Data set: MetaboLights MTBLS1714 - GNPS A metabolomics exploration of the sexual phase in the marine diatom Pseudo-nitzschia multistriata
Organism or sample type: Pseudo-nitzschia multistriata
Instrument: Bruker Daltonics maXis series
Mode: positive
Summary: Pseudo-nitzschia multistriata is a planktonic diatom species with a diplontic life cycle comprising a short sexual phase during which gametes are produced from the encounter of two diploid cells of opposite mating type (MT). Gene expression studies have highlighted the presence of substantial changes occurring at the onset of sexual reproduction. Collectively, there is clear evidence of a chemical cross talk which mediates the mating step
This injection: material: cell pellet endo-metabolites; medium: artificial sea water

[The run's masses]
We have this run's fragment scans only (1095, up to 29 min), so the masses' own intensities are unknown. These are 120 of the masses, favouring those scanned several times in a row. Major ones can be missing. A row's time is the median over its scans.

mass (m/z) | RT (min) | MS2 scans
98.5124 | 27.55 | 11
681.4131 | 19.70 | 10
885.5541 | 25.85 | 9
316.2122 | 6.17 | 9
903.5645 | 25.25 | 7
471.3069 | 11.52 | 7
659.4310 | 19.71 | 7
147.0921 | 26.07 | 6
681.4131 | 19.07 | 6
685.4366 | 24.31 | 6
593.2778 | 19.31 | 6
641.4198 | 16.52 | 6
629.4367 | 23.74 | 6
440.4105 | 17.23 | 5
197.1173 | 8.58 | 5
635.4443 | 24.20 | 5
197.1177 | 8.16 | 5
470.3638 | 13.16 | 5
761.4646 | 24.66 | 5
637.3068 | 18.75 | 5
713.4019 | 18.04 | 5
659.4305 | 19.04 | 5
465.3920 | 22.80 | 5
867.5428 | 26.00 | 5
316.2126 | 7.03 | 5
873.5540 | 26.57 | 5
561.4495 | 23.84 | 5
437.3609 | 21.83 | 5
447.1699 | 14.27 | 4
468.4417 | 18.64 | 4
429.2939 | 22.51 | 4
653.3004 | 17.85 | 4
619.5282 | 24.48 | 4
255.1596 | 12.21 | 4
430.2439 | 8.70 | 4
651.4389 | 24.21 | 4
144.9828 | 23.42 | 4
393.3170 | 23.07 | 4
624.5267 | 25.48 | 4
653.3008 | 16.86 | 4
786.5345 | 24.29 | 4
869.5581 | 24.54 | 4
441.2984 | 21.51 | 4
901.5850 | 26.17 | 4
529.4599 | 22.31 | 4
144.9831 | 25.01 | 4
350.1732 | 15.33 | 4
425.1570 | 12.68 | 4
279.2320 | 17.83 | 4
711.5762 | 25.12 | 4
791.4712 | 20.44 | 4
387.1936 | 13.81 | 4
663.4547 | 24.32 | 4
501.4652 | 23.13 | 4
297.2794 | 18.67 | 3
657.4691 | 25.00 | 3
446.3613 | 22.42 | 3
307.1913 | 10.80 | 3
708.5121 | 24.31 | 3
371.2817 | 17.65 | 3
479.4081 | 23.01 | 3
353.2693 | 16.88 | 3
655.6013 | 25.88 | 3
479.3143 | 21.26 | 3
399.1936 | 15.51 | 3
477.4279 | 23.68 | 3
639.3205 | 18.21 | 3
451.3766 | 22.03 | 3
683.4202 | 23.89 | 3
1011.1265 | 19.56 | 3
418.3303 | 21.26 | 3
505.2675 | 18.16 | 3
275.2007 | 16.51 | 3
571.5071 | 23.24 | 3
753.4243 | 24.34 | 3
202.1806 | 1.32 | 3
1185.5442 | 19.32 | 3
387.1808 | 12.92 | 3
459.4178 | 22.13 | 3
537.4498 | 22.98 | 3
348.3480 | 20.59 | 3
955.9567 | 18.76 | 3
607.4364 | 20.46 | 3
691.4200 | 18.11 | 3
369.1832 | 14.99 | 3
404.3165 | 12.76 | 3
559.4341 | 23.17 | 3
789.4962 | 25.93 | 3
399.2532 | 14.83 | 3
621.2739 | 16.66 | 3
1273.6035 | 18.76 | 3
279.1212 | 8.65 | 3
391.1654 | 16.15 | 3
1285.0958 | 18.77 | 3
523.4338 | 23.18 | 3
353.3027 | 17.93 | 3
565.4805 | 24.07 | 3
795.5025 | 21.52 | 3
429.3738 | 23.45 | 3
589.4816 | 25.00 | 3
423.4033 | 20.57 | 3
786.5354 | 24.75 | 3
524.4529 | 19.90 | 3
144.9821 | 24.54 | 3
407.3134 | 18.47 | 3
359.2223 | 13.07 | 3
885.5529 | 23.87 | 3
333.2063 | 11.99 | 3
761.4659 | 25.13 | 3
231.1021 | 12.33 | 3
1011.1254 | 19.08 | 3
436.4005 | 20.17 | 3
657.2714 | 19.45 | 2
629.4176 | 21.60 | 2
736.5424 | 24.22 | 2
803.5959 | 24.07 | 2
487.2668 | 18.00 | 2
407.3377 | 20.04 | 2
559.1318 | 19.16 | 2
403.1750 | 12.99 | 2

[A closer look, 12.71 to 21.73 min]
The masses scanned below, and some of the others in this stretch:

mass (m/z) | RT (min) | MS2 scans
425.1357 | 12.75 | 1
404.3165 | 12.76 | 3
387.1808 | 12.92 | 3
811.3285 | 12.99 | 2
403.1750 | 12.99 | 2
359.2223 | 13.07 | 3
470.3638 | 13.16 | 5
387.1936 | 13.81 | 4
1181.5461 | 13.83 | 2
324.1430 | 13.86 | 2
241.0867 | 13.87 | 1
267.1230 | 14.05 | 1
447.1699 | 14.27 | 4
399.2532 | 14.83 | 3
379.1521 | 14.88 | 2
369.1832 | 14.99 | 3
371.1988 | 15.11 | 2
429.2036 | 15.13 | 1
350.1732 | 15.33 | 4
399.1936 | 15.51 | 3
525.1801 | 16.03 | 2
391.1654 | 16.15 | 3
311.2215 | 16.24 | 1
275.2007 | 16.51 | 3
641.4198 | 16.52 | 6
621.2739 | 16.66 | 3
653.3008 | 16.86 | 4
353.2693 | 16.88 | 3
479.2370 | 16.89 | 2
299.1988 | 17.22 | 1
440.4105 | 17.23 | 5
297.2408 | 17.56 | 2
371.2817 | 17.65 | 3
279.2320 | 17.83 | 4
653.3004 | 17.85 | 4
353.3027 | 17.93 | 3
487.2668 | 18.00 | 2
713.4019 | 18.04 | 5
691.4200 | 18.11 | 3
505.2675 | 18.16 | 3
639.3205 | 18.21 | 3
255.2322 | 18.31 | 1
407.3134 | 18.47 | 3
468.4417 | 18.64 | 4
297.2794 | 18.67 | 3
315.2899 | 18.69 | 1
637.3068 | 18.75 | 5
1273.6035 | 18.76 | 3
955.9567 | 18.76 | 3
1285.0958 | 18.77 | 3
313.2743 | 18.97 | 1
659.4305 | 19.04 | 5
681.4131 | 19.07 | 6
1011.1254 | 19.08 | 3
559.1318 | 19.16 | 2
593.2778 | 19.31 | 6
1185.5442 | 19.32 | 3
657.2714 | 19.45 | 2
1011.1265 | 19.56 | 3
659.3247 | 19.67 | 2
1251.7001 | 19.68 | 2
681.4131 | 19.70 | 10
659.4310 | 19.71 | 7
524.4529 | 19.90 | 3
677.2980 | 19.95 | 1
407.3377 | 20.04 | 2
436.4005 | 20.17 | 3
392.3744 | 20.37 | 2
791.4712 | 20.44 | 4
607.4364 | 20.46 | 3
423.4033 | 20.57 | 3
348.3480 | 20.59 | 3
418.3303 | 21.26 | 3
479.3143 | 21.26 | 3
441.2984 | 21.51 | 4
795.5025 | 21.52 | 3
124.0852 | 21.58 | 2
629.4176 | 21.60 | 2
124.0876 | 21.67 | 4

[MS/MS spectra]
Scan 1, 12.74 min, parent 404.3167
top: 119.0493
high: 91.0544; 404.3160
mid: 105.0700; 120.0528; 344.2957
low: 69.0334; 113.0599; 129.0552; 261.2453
The ion is C25H42NO3+. (p = 0.99).
Assigned peaks: 91.0544: C7H7+; 105.0700: C8H9+; 119.0493: C8H7O+; 344.2957: C23H38NO+ loss of C2H4O2; 404.3160: C25H42NO3+ (precursor)

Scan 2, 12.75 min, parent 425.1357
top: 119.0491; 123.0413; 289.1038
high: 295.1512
Ion formula probably C22H26KO6+. This ion alone may not settle the call.

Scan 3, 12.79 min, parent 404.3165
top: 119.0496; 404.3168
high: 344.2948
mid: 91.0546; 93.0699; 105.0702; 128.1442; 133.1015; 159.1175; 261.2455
The ion is C25H42NO3+. (p = 0.99).
Assigned peaks: 91.0546: C7H7+; 93.0699: C7H9+; 105.0702: C8H9+; 119.0496: C8H7O+; 128.1442: C8H18N+; 133.1015: C10H13+; 159.1175: C12H15+; 261.2455: C18H31N+•; 344.2948: C23H38NO+ loss of C2H4O2; 404.3168: C25H42NO3+ (precursor)

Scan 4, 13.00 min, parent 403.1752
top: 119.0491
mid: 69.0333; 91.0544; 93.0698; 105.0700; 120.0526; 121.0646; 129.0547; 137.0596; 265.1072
Likely formula C22H26O7 ([M+H]+, ion C22H27O7+). (p = 0.96).
Candidates for C22H26O7 [M+H]+, with the chance of each: 0.06 Cc1ccc(C2OC3COC(c4ccc(CO)cc4)OC3C(C(O)CO)O2)cc1 (in silico); 0.04 Cc1ccc(C2OCC3OC(c4ccc(CO)cc4)OC(C(O)CO)C3O2)cc1 (in silico); 0.04 Cc1ccc(C(=O)OCC(O)C(O)C(O)C2COC(c3ccc(C)cc3)O2)cc1 (in silico); 0.86 something else
Assigned peaks: 69.0333: C4H5O+; 91.0544: C7H7+; 93.0698: C7H9+; 105.0700: C8H9+; 119.0491: C8H7O+; 121.0646: C8H9O+; 129.0547: C6H9O3+; 137.0596: C8H9O2+; 265.1072: C14H17O5+ loss of C8H10O2

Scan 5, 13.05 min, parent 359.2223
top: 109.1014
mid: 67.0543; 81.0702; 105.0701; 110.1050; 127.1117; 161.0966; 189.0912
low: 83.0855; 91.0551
The ion is C22H31O4+. (p = 1.00).
Assigned peaks: 67.0543: C5H7+; 81.0702: C6H9+; 105.0701: C8H9+; 109.1014: C8H13+; 127.1117: C8H15O+; 161.0966: C11H13O+ loss of C11H18O3; 189.0912: C12H13O2+ loss of C10H18O2

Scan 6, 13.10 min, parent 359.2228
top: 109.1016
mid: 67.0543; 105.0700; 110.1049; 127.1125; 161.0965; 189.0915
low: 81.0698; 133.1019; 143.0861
The ion is C22H31O4+. (p = 1.00).
Assigned peaks: 67.0543: C5H7+; 81.0698: C6H9+; 105.0700: C8H9+; 109.1016: C8H13+; 127.1125: C8H15O+; 133.1019: C10H13+; 161.0965: C11H13O+ loss of C11H18O3; 189.0915: C12H13O2+ loss of C10H18O2

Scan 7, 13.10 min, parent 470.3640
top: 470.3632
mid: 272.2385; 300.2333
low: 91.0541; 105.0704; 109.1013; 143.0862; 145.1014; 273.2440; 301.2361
The ion is C30H48NO3+. (p = 0.98).
Candidates for C30H47NO3 [M+H]+, with the chance of each: 0.10 CC(C)C1CCC2(C)C3CCC45CCCC4C2(CCC2C4(C)CCC(O)C2(C)C(=O)O4)C1N5C3; 0.03 CC(C)C1CCC2(C)C3CCC45CCCC4C2(CCC2C4(C)CCCC2(C)C(=O)O4)C1N5C3O (in silico); 0.87 something else
Assigned peaks: 91.0541: C7H7+; 105.0704: C8H9+; 109.1013: C8H13+; 143.0862: C11H11+; 145.1014: C11H13+; 272.2385: C19H30N+ loss of C11H18O3; 273.2440: C16H33O3+ loss of C14H15N; 300.2333: C20H30NO+ loss of C10H18O2; 470.3632: C30H48NO3+ (precursor)

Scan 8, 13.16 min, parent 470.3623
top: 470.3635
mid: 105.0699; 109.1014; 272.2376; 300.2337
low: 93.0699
The ion is C30H48NO3+. (p = 0.99).
Candidates for C30H47NO3 [M+H]+, with the chance of each: 0.14 CC(C)C1CCC2(C)C3CCC45CCCC4C2(CCC2C4(C)CCC(O)C2(C)C(=O)O4)C1N5C3; 0.06 CC(C)C1CCC2(C)C3CCC45CCCC4C2(CCC2C4(C)CCCC2(C)C(=O)O4)C1N5C3O (in silico); 0.80 something else
Assigned peaks: 93.0699: C7H9+; 105.0699: C8H9+; 109.1014: C8H13+; 272.2376: C19H30N+ loss of C11H18O3; 300.2337: C20H30NO+ loss of C10H18O2; 470.3635: C30H48NO3+ (precursor)

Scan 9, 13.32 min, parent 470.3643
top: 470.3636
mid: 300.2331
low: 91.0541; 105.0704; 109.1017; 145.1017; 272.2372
The ion is C30H48NO3+. (p = 0.99).
Candidates for C30H47NO3 [M+H]+, with the chance of each: 0.14 CC(C)C1CCC2(C)C3CCC45CCCC4C2(CCC2C4(C)CCC(O)C2(C)C(=O)O4)C1N5C3; 0.06 CC(C)C1CCC2(C)C3CCC45CCCC4C2(CCC2C4(C)CCCC2(C)C(=O)O4)C1N5C3O (in silico); 0.80 something else
Assigned peaks: 91.0541: C7H7+; 105.0704: C8H9+; 109.1017: C8H13+; 145.1017: C11H13+; 272.2372: C19H30N+ loss of C11H18O3; 300.2331: C20H30NO+ loss of C10H18O2; 470.3636: C30H48NO3+ (precursor)

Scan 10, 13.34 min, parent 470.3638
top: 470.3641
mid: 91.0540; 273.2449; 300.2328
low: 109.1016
The ion is C30H48NO3+. (p = 0.97).
Assigned peaks: 91.0540: C7H7+; 109.1016: C8H13+; 273.2449: C19H31N+•; 300.2328: C20H30NO+ loss of C10H18O2; 470.3641: C30H48NO3+ (precursor)

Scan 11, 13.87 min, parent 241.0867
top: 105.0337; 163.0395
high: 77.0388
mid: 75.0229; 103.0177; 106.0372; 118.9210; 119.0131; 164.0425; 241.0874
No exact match. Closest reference: 4-Hydroxybenzophenone, O=C(c1ccccc1)c1ccc(O)cc1 ([M+H]+ 199.0754), shifted by +42.0106 (+C2H2O). 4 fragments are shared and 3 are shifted. That gives C15H12O3 ([M+H]+). The formula is firmer than the structure.
Assigned peaks: 77.0388: C6H5+ loss of C9H8O3; 105.0337: C7H5O+ loss of C8H8O2; 163.0395: C9H7O3+ loss of C6H6; 241.0874: C15H13O3+ (precursor)

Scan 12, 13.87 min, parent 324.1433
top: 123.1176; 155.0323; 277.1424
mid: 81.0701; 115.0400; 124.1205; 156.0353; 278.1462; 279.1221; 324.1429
Likely formula C14H23NO6 ([M+Na]+, ion C14H23NNaO6+). (p = 0.97). Class: Fatty Acyls.
Assigned peaks: 81.0701: C6H9+; 115.0400: C5H7O3+; 123.1176: C9H15+; 155.0323: C5H8NaO4+ loss of C9H15NO2; 279.1221: C13H20NaO5+ loss of CH3NO; 324.1429: C14H23NNaO6+ (precursor)

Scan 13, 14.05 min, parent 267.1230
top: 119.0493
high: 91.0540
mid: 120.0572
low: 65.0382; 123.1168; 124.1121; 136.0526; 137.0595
Likely formula C14H18O5 ([M+H]+, ion C14H19O5+). (p = 0.82).
Assigned peaks: 65.0382: C5H5+; 91.0540: C7H7+ loss of C7H12O5; 119.0493: C8H7O+ loss of C6H12O4; 120.0572: C8H8O+•; 137.0595: C8H9O2+ loss of C6H10O3

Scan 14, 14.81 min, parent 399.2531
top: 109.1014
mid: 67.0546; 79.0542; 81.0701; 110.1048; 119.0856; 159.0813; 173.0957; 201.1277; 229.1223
The ion is C25H35O4+. (p = 0.97). Class: Prenol lipids.
Assigned peaks: 67.0546: C5H7+; 79.0542: C6H7+; 81.0701: C6H9+; 109.1014: C8H13+; 119.0856: C9H11+; 159.0813: C11H11O+; 173.0957: C12H13O+; 201.1277: C14H17O+ loss of C11H18O3; 229.1223: C15H17O2+ loss of C10H18O2

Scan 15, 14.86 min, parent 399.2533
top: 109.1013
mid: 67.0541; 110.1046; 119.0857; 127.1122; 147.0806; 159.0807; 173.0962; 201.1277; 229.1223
The ion is C25H35O4+. (p = 0.97). Class: Prenol lipids.
Assigned peaks: 67.0541: C5H7+; 109.1013: C8H13+; 119.0857: C9H11+; 127.1122: C8H15O+; 147.0806: C10H11O+; 159.0807: C11H11O+; 173.0962: C12H13O+; 201.1277: C14H17O+ loss of C11H18O3; 229.1223: C15H17O2+ loss of C10H18O2

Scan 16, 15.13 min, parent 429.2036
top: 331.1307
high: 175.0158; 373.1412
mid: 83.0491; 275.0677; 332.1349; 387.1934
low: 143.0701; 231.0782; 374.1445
Precursor loses C2H2O to 387.1934, C4H8 to 373.1412. Ranked ion formulas (unconfirmed): C21H34O7P+ 0.63; C26H30NaO4+ 0.09. Top candidate: [M+H]+ of C21H33O7P. Assuming C21H34O7P+: assigned product ions: 387.1934 C19H32O6P+, 373.1412 C17H26O7P+, 331.1307 C15H24O6P+, 275.0677 C11H16O6P+, 175.0158 C6H8O4P+, 83.0491 C5H7O+.

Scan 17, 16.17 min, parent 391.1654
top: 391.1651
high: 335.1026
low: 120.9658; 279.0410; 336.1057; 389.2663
Precursor loses C4H8 to 335.1026. Ranked ion formulas (unconfirmed): C23H23N2O4+ 0.24.

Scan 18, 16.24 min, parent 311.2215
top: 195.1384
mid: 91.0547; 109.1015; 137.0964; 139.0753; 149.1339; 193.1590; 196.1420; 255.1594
Likely formula C18H30O4 ([M+H]+, ion C18H31O4+). (p = 0.90).
Assigned peaks: 91.0547: C7H7+; 109.1015: C8H13+; 137.0964: C9H13O+ loss of C9H18O3; 139.0753: C8H11O2+ loss of C10H20O2; 193.1590: C13H21O+ loss of C5H10O3; 195.1384: C12H19O2+ loss of C6H12O2; 255.1594: C14H23O4+ loss of C4H8

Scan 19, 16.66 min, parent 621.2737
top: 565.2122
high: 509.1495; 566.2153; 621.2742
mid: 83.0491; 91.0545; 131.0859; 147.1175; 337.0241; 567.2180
Level 4: C22H42N6O13 | [M+Na]+.
Assigned peaks: 83.0491: C5H7O+; 91.0545: C7H7+; 131.0859: C10H11+; 147.1175: C11H15+; 565.2122: C18H34N6NaO13+ loss of C4H8; 621.2742: C22H42N6NaO13+ (precursor)

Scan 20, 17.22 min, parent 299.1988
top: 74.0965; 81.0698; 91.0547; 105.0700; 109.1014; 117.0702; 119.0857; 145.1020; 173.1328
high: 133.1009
The ion is C18H28NaO2+. This ion alone may not settle the call. (p = 0.98).
Assigned peaks: 81.0698: C6H9+; 91.0547: C7H7+; 105.0700: C8H9+ loss of C10H19NaO2; 109.1014: C8H13+ loss of C10H15NaO2; 117.0702: C9H9+ loss of C9H19NaO2; 119.0857: C9H11+ loss of C9H17NaO2; 133.1009: C10H13+ loss of C8H15NaO2; 145.1020: C11H13+ loss of C7H15NaO2; 173.1328: C13H17+ loss of C5H11NaO2

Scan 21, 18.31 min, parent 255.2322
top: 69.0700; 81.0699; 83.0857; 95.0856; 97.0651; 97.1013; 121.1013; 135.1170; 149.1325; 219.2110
The ion is C16H31O2+. (p = 1.00). Class: Fatty Acyls.
Assigned peaks: 69.0700: C5H9+ loss of C11H22O2; 81.0699: C6H9+ loss of C10H22O2; 83.0857: C6H11+ loss of C10H20O2; 95.0856: C7H11+ loss of C9H20O2; 97.0651: C6H9O+ loss of C10H22O; 97.1013: C7H13+ loss of C9H18O2; 121.1013: C9H13+; 135.1170: C10H15+; 219.2110: C16H27+ loss of 2 H2O

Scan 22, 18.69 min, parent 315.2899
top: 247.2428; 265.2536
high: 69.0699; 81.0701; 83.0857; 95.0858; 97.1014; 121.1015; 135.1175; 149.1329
Likely formula C19H38O3 ([M+H]+, ion C19H39O3+). (p = 0.96). Class: Fatty Acyls.
Assigned peaks: 69.0699: C5H9+; 81.0701: C6H9+; 83.0857: C6H11+; 95.0858: C7H11+; 97.1014: C7H13+; 121.1015: C9H13+; 135.1175: C10H15+; 149.1329: C11H17+; 247.2428: C18H31+; 265.2536: C18H33O+

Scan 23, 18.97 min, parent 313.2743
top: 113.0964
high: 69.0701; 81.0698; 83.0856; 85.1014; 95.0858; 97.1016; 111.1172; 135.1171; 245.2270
The ion is C19H37O3+. (p = 0.94). Class: Fatty Acyls.
Assigned peaks: 69.0701: C5H9+; 81.0698: C6H9+; 83.0856: C6H11+; 85.1014: C6H13+; 95.0858: C7H11+; 97.1016: C7H13+; 111.1172: C8H15+; 113.0964: C7H13O+; 135.1171: C10H15+; 245.2270: C18H29+

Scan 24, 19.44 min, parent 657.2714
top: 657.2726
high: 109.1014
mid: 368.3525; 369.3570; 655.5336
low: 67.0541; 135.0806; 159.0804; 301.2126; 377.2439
Fragments with one fitting formula: 109.1014 C8H13+, 67.0541 C5H7+.

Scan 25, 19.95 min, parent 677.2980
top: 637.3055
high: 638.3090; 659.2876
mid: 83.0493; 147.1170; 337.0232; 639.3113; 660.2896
Precursor loses H2O to 659.2876. Fragments with one fitting formula: 147.1170 C11H15+. Ranked ion formulas (unconfirmed): C36H46NaO11+ 0.18.

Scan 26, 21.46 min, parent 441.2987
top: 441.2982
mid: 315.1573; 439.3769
Likely formula C26H42O4 ([M+Na]+, ion C26H42NaO4+). (p = 0.79). Class: Benzene and substituted derivatives. This scan alone may not settle the call.
Assigned peaks: 315.1573: C17H24NaO4+ loss of C9H18; 441.2982: C26H42NaO4+ (precursor)

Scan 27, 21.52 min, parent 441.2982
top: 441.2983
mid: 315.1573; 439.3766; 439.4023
The ion is C26H42NaO4+. This scan alone may not settle the call.

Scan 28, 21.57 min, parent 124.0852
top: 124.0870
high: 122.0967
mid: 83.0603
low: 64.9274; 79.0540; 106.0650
Fragments with one fitting formula: 83.0603 C4H7N2+, 79.0540 C6H7+.

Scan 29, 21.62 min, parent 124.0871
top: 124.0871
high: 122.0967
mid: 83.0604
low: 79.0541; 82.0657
Likely formula C6H9N3 ([M+H]+, ion C6H10N3+).

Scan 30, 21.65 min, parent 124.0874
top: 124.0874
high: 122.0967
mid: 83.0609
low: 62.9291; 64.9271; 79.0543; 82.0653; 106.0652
Ion formula probably C6H10N3+.

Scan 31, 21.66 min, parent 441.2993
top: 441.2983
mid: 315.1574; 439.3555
[M+Na]+ of C26H42O4; a weak lead is Diisononyl phthalate, CC(C)CCCCCCOC(=O)c1ccccc1C(=O)OCCCCCCC(C)C or something close to it. (p = 0.67). Class: Benzene and substituted derivatives. This scan alone may not settle the call.
Candidates for C26H42O4 [M+Na]+, with the chance of each: 0.42 Diisononyl phthalate, CC(C)CCCCCCOC(=O)c1ccccc1C(=O)OCCCCCCC(C)C; 0.10 Bis(3,5,5-trimethylhexyl) phthalate, CC(CCOC(=O)c1ccccc1C(=O)OCCC(C)CC(C)(C)C)CC(C)(C)C; 0.06 bis(2,4-dimethylheptyl) benzene-1,2-dicarboxylate, CCCC(C)CC(C)COC(=O)c1ccccc1C(=O)OCC(C)CC(C)CCC; 0.04 Dinonyl phthalate, CCCCCCCCCOC(=O)c1ccccc1C(=O)OCCCCCCCCC; 0.03 Di(2,6-dimethyl-4-heptyl) phthalate, CC(C)CC(CC(C)C)OC(=O)c1ccccc1C(=O)OC(CC(C)C)CC(C)C; 0.35 something else
Assigned peaks: 315.1574: C17H24NaO4+ loss of C9H18; 441.2983: C26H42NaO4+ (precursor)

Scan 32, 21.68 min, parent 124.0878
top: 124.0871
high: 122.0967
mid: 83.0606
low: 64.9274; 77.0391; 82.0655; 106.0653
Ion formula probably C6H10N3+.

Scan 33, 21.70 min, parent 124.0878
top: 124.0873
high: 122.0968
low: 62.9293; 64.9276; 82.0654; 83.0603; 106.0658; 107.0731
Ion formula probably C6H10N3+.

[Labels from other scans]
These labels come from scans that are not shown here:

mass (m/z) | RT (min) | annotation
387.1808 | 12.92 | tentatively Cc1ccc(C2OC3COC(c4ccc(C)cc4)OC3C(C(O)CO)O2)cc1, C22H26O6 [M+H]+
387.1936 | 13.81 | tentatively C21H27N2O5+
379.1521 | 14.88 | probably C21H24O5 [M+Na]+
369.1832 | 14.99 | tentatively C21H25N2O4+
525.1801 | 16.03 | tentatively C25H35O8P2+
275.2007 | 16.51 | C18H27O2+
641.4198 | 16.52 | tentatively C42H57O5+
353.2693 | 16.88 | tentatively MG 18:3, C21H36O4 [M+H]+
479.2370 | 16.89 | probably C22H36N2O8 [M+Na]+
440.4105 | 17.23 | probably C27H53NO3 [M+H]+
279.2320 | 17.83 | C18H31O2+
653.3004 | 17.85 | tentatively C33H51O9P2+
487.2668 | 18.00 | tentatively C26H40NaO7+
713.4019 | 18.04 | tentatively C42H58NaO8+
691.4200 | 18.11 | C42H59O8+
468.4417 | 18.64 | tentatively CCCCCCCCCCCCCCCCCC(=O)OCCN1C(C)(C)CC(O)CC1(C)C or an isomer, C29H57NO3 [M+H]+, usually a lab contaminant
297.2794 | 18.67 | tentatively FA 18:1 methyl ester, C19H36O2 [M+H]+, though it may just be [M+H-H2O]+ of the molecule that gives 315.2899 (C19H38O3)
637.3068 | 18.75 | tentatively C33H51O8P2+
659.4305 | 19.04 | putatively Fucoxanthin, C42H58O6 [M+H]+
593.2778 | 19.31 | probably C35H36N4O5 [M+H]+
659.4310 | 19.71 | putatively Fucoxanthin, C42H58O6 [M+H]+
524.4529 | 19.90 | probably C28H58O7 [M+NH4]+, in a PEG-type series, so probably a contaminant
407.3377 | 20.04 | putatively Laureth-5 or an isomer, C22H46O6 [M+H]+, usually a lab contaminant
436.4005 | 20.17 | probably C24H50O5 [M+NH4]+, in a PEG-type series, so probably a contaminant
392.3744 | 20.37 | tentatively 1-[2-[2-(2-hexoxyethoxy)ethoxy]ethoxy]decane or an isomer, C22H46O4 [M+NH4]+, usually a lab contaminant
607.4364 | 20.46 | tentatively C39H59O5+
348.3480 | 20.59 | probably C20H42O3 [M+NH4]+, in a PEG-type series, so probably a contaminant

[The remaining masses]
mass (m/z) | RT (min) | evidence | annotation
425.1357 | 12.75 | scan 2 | tentatively C22H26KO6+
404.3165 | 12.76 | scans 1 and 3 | C25H42NO3+
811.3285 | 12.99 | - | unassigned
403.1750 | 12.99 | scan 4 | probably C22H26O7 [M+H]+
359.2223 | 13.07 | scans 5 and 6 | C22H31O4+
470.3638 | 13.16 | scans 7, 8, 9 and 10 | C30H48NO3+
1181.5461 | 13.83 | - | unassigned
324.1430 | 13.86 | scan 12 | probably C14H23NO6 [M+Na]+
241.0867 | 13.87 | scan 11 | probably C15H12O3 [M+H]+
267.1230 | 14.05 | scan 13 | probably C14H18O5 [M+H]+
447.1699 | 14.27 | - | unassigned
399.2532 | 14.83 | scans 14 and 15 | C25H35O4+
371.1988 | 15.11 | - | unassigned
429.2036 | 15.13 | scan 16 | unassigned
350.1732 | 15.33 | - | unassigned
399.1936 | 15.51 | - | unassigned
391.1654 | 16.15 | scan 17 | unassigned
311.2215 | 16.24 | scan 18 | probably C18H30O4 [M+H]+
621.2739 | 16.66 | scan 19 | probably C22H42N6O13 [M+Na]+
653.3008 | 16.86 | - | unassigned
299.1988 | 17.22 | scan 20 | probably C18H28NaO2+
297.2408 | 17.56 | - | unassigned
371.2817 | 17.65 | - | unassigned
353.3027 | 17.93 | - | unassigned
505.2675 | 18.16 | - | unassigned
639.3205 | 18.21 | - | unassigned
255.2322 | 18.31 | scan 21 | C16H31O2+
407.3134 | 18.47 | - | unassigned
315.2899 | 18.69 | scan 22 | probably C19H38O3 [M+H]+
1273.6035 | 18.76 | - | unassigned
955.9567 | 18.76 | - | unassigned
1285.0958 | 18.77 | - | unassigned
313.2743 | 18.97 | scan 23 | C19H37O3+
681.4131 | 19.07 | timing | probably [M+Na]+ of the molecule that gives 659.4305 (putatively Fucoxanthin)
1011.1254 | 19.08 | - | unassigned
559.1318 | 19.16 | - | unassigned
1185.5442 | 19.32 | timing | probably [2M+H]+ of the molecule that gives 593.2778 (C35H36N4O5)
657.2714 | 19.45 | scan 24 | unassigned
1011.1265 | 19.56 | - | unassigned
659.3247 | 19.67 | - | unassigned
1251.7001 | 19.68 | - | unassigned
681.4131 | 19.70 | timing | probably [M+Na]+ of the molecule that gives 659.4310 (putatively Fucoxanthin)
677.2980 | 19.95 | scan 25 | unassigned
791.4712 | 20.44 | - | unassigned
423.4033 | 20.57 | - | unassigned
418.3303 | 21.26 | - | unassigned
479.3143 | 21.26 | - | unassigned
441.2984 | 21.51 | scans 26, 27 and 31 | tentatively Diisononyl phthalate or an isomer, C26H42O4 [M+Na]+, usually a lab contaminant
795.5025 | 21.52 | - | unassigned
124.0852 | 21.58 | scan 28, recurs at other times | unassigned (perhaps background, or a peak's tail)
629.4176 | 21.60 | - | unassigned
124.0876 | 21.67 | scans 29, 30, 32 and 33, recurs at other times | probably C6H9N3 [M+H]+ (perhaps background, or a peak's tail)

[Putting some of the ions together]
- At 19.04 min, 2 masses probably come from one molecule, putatively Fucoxanthin (C42H58O6): 659.4305 [M+H]+ and 681.4131 [M+Na]+.
- At 19.31 min, 2 masses probably come from one molecule, C35H36N4O5: 593.2778 [M+H]+ and 1185.5442 [2M+H]+.
- At 19.71 min, 2 masses probably come from one molecule, putatively Fucoxanthin (C42H58O6): 659.4310 [M+H]+ and 681.4131 [M+Na]+.